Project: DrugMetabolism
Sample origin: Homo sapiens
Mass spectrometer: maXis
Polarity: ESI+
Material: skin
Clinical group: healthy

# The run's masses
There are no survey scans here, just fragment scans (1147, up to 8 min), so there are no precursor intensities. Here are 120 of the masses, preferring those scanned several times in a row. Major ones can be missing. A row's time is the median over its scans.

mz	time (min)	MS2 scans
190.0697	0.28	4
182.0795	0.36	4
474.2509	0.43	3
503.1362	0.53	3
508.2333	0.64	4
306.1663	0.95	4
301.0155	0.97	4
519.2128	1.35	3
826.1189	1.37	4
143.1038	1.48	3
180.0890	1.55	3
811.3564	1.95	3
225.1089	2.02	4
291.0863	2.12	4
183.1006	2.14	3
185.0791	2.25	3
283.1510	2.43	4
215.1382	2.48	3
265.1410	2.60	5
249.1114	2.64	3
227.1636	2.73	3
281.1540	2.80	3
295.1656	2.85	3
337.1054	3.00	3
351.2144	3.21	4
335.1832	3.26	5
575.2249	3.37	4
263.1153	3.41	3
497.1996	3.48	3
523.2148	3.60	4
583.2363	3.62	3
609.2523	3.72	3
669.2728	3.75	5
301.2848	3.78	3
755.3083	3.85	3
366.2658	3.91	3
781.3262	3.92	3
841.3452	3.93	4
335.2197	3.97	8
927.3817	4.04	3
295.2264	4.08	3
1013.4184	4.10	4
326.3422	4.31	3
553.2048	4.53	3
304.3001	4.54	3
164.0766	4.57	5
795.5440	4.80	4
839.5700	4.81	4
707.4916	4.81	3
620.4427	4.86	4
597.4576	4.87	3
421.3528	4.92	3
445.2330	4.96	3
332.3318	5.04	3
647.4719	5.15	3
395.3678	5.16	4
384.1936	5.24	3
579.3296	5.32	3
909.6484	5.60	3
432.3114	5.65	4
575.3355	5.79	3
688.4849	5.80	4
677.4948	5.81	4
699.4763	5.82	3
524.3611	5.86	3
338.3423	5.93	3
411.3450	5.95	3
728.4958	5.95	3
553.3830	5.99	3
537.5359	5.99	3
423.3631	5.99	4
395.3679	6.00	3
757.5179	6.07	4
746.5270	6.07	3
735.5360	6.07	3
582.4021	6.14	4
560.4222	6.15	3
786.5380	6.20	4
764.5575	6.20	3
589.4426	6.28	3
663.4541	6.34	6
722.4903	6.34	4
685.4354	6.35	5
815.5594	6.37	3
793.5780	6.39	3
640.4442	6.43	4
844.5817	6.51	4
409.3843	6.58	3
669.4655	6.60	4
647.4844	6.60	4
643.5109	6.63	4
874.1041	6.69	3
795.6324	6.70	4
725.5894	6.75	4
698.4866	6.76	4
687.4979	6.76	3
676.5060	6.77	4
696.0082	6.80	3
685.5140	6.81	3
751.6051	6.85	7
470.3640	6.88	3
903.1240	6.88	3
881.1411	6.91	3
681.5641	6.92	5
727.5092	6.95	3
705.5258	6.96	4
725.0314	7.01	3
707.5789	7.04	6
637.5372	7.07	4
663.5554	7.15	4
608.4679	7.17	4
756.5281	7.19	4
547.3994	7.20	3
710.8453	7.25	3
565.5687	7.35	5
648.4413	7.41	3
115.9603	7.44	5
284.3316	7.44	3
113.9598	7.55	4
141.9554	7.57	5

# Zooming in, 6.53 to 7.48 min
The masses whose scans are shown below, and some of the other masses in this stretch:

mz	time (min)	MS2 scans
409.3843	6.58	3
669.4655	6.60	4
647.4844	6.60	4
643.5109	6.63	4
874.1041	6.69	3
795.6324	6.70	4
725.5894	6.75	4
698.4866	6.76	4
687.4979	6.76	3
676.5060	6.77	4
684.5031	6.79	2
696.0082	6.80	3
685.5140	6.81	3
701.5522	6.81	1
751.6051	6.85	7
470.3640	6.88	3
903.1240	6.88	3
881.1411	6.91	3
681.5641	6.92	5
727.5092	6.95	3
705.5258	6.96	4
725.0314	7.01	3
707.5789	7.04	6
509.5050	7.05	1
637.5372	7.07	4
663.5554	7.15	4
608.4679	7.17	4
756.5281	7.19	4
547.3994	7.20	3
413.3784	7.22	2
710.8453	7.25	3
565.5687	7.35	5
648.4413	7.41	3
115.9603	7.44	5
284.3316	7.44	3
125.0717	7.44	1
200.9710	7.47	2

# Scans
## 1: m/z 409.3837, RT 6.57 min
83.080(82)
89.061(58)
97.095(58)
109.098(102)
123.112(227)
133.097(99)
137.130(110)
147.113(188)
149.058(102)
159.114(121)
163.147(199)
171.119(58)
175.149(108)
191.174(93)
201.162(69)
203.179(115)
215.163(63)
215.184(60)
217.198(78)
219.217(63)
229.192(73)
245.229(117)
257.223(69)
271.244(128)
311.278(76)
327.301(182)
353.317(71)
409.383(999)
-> Ion formula C30H49+; adduct and structure open. This scan alone may not settle the call.

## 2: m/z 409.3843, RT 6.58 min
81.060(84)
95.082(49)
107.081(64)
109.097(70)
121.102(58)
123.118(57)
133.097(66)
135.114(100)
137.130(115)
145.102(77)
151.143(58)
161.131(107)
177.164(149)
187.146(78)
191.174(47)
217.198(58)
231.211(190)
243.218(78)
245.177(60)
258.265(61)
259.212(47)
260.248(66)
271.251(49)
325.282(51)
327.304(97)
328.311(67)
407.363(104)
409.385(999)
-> Best ion formula, uncertain: C30H49+. This scan alone may not settle the call.

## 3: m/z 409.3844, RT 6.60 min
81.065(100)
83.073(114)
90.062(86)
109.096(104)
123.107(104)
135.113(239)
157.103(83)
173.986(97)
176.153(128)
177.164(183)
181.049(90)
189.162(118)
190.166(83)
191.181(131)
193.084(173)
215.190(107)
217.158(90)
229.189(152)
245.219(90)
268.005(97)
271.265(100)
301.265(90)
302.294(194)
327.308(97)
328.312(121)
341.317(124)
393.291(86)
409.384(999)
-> Best ion formula, uncertain: C30H49+. This scan alone may not settle the call.

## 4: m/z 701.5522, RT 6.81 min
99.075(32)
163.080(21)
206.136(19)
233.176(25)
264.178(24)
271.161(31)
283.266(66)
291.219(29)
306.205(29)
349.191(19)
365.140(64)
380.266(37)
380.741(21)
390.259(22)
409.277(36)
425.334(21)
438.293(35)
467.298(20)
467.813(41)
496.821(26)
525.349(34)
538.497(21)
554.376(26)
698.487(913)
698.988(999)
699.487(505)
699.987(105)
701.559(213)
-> Best ion formula, uncertain: C38H78NaO9+. Another ion of the same compound would help confirm this. Some main peaks are unassigned, so the spectrum may be mixed.

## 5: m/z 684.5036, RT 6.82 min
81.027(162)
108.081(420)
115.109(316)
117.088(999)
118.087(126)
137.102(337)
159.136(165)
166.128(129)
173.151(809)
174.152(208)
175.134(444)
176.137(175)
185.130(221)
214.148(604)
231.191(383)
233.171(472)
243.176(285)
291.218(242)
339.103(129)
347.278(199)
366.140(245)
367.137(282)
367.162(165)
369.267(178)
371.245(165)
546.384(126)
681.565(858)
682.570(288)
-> Small ions: 118.087 C5H12NO2+, 108.081 C7H10N+.

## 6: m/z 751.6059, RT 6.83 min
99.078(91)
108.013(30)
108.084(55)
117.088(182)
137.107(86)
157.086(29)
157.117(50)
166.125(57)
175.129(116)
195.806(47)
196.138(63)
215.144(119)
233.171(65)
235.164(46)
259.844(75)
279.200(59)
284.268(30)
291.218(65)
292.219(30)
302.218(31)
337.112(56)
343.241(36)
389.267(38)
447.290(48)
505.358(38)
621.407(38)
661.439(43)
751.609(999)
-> Small ions: 137.107 C8H13N2+.

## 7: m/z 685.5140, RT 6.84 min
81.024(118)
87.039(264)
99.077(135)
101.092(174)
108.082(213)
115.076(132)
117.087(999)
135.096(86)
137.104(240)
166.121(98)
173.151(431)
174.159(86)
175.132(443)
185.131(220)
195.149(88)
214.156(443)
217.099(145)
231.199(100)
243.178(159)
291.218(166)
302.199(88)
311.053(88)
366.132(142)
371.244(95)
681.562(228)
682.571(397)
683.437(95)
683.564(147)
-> Small ions: 174.159 C8H20N3O+, 108.082 C7H10N+.

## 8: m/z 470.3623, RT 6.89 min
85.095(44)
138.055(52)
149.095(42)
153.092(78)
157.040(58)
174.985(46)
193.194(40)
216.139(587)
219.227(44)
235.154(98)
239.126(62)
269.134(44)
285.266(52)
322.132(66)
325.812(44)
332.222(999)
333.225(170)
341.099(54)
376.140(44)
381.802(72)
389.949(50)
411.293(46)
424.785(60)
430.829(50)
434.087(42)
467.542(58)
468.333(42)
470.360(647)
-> Best ion formula, uncertain: C30H48NO3+. (p = 0.66).
Peaks: 138.055 C7H8NO2+; 149.095 C10H13O+; 193.194 C14H25+; 216.139 C14H18NO+; 332.222 C20H30NO3+; 470.360 precursor

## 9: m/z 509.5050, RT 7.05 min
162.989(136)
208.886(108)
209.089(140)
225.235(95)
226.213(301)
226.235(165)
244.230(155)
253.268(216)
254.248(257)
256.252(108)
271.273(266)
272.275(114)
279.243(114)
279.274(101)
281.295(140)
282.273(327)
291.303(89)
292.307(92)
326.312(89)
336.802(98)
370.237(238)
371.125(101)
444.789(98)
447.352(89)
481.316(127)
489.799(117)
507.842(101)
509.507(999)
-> Ion formula C32H65N2O2+; adduct and structure open. This scan alone may not settle the call. Some main peaks are unassigned, so the spectrum may be mixed.

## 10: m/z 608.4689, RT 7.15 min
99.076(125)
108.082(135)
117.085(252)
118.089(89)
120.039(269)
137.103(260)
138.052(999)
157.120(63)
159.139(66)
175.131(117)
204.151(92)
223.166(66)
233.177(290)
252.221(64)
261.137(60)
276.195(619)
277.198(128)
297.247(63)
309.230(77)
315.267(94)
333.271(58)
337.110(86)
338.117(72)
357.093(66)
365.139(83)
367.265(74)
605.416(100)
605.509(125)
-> Small ions: 159.139 C9H19O2+, 108.082 C7H10N+.

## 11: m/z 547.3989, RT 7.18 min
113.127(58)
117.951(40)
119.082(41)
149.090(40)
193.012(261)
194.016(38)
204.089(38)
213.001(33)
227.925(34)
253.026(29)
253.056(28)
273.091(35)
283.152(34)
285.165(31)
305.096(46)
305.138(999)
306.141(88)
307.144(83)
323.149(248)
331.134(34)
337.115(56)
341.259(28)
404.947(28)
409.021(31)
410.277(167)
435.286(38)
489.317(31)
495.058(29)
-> Tentatively Tris(2-ethylhexyl)trimellitate, CCCCC(CC)COC(=O)c1ccc(C(=O)OCC(CC)CCCC)c(C(=O)OCC(CC)CCCC)c1 or a related isomer (C33H54O6, [M+H]+). (p = 0.56). Likely class: Benzene and substituted derivatives.
Peaks: 193.012 C9H5O5+; 305.138 C17H21O5+; 323.149 C17H23O6+
Possible structures for C33H54O6 [M+H]+ (probability): Tris(2-ethylhexyl)trimellitate, CCCCC(CC)COC(=O)c1ccc(C(=O)OCC(CC)CCCC)c(C(=O)OCC(CC)CCCC)c1, p=0.34; trioctyl benzene-1,2,4-tricarboxylate, CCCCCCCCOC(=O)c1ccc(C(=O)OCCCCCCCC)c(C(=O)OCCCCCCCC)c1, p=0.20; CCCCCC(C)COC(=O)c1ccc(C(=O)OCCC(C)CCCC)c(C(=O)OCCCCC(C)CC)c1, p=0.05; trioctan-2-yl benzene-1,2,4-tricarboxylate, CCCCCCC(C)OC(=O)c1ccc(C(=O)OC(C)CCCCCC)c(C(=O)OC(C)CCCCCC)c1, p=0.04; tris(2-methylheptyl) benzene-1,2,4-tricarboxylate, CCCCCC(C)COC(=O)c1ccc(C(=O)OCC(C)CCCCC)c(C(=O)OCC(C)CCCCC)c1, p=0.04; something else, p=0.33

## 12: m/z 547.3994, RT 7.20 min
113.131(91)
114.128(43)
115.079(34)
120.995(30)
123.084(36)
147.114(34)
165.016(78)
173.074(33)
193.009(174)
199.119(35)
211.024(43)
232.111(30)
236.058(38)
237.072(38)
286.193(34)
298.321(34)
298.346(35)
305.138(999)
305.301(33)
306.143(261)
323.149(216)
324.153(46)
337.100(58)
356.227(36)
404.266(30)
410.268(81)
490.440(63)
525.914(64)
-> C33H55O6+; most likely C33H54O6 as [M+H]+. No structure assigned. (p = 0.92). Likely class: Benzene and substituted derivatives.
Peaks: 113.131 C8H17+; 165.016 C8H5O4+; 211.024 C9H7O6+; 305.138 C17H21O5+; 323.149 C17H23O6+

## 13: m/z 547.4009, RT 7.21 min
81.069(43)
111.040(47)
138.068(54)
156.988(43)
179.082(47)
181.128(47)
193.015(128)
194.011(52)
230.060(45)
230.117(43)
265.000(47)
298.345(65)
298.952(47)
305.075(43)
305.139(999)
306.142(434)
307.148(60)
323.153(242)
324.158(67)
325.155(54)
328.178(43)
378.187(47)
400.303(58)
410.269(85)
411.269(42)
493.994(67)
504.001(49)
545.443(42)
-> Tentatively Tris(2-ethylhexyl)trimellitate, CCCCC(CC)COC(=O)c1ccc(C(=O)OCC(CC)CCCC)c(C(=O)OCC(CC)CCCC)c1 or a related isomer (C33H54O6, [M+H]+). This scan alone may not settle the call. (p = 0.54).
Peaks: 81.069 C6H9+; 305.139 C17H21O5+
Possible structures for C33H54O6 [M+H]+ (probability): Tris(2-ethylhexyl)trimellitate, CCCCC(CC)COC(=O)c1ccc(C(=O)OCC(CC)CCCC)c(C(=O)OCC(CC)CCCC)c1, p=0.35; trioctyl benzene-1,2,4-tricarboxylate, CCCCCCCCOC(=O)c1ccc(C(=O)OCCCCCCCC)c(C(=O)OCCCCCCCC)c1, p=0.16; tris(2-methylheptyl) benzene-1,2,4-tricarboxylate, CCCCCC(C)COC(=O)c1ccc(C(=O)OCC(C)CCCCC)c(C(=O)OCC(C)CCCCC)c1, p=0.09; CCCCCC(C)COC(=O)c1ccc(C(=O)OCCC(C)CCCC)c(C(=O)OCCCCC(C)CC)c1, p=0.03; something else, p=0.37

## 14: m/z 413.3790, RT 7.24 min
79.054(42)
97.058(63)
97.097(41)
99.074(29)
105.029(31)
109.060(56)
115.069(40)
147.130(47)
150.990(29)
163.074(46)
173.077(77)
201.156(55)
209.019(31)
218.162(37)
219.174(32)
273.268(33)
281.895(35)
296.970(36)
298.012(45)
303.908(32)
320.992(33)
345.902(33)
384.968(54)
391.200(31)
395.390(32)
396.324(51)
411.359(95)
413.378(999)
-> Best ion formula, uncertain: C29H49O+. This scan alone may not settle the call.

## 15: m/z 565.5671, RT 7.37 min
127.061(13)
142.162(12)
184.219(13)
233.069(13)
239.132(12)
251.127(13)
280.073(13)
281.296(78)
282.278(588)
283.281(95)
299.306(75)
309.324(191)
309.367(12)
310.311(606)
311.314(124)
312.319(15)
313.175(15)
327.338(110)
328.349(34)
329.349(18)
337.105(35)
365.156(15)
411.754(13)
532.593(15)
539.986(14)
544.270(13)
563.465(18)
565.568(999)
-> [M+H]+ of C36H72N2O2; probably N-[2-(hexadecanoylamino)ethyl]octadecanamide, CCCCCCCCCCCCCCCCCC(=O)NCCNC(=O)CCCCCCCCCCCCCCC or a near isomer. (p = 0.72).
Peaks: 281.296 C18H37N2+; 282.278 C18H36NO+; 299.306 C18H39N2O+; 309.324 C20H41N2+; 310.311 C20H40NO+; 327.338 C20H43N2O+; 565.568 precursor

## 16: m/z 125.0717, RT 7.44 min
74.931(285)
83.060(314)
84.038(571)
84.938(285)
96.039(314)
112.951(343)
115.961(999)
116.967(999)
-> Best ion formula, uncertain: C6H9N2O+.

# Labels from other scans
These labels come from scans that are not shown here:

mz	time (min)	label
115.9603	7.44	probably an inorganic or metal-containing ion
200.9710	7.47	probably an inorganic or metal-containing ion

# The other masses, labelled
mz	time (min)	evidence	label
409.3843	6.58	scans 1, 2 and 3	probably C30H49+
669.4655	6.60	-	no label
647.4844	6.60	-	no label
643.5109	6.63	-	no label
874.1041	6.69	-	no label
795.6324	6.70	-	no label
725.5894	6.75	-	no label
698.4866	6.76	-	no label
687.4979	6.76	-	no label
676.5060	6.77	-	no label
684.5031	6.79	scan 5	no label
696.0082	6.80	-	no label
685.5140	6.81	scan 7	no label
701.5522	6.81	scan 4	tentatively C38H78NaO9+ (the spectrum may be mixed)
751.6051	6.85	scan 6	no label
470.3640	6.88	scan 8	tentatively C30H48NO3+
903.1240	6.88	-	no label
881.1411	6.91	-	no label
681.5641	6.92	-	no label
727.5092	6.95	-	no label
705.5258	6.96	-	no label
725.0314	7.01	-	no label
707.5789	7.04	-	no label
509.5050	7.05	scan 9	probably C32H65N2O2+ (the spectrum may be mixed)
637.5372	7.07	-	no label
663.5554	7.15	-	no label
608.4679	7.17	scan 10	no label
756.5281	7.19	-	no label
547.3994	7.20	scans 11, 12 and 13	tentatively Tris(2-ethylhexyl)trimellitate or an isomer, C33H54O6 [M+H]+, usually a lab contaminant
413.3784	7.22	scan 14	tentatively C29H49O+
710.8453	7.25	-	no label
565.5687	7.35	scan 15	likely N-[2-(hexadecanoylamino)ethyl]octadecanamide or an isomer, C36H72N2O2 [M+H]+, usually a lab contaminant
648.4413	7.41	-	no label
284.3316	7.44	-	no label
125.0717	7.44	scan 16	tentatively C6H9N2O+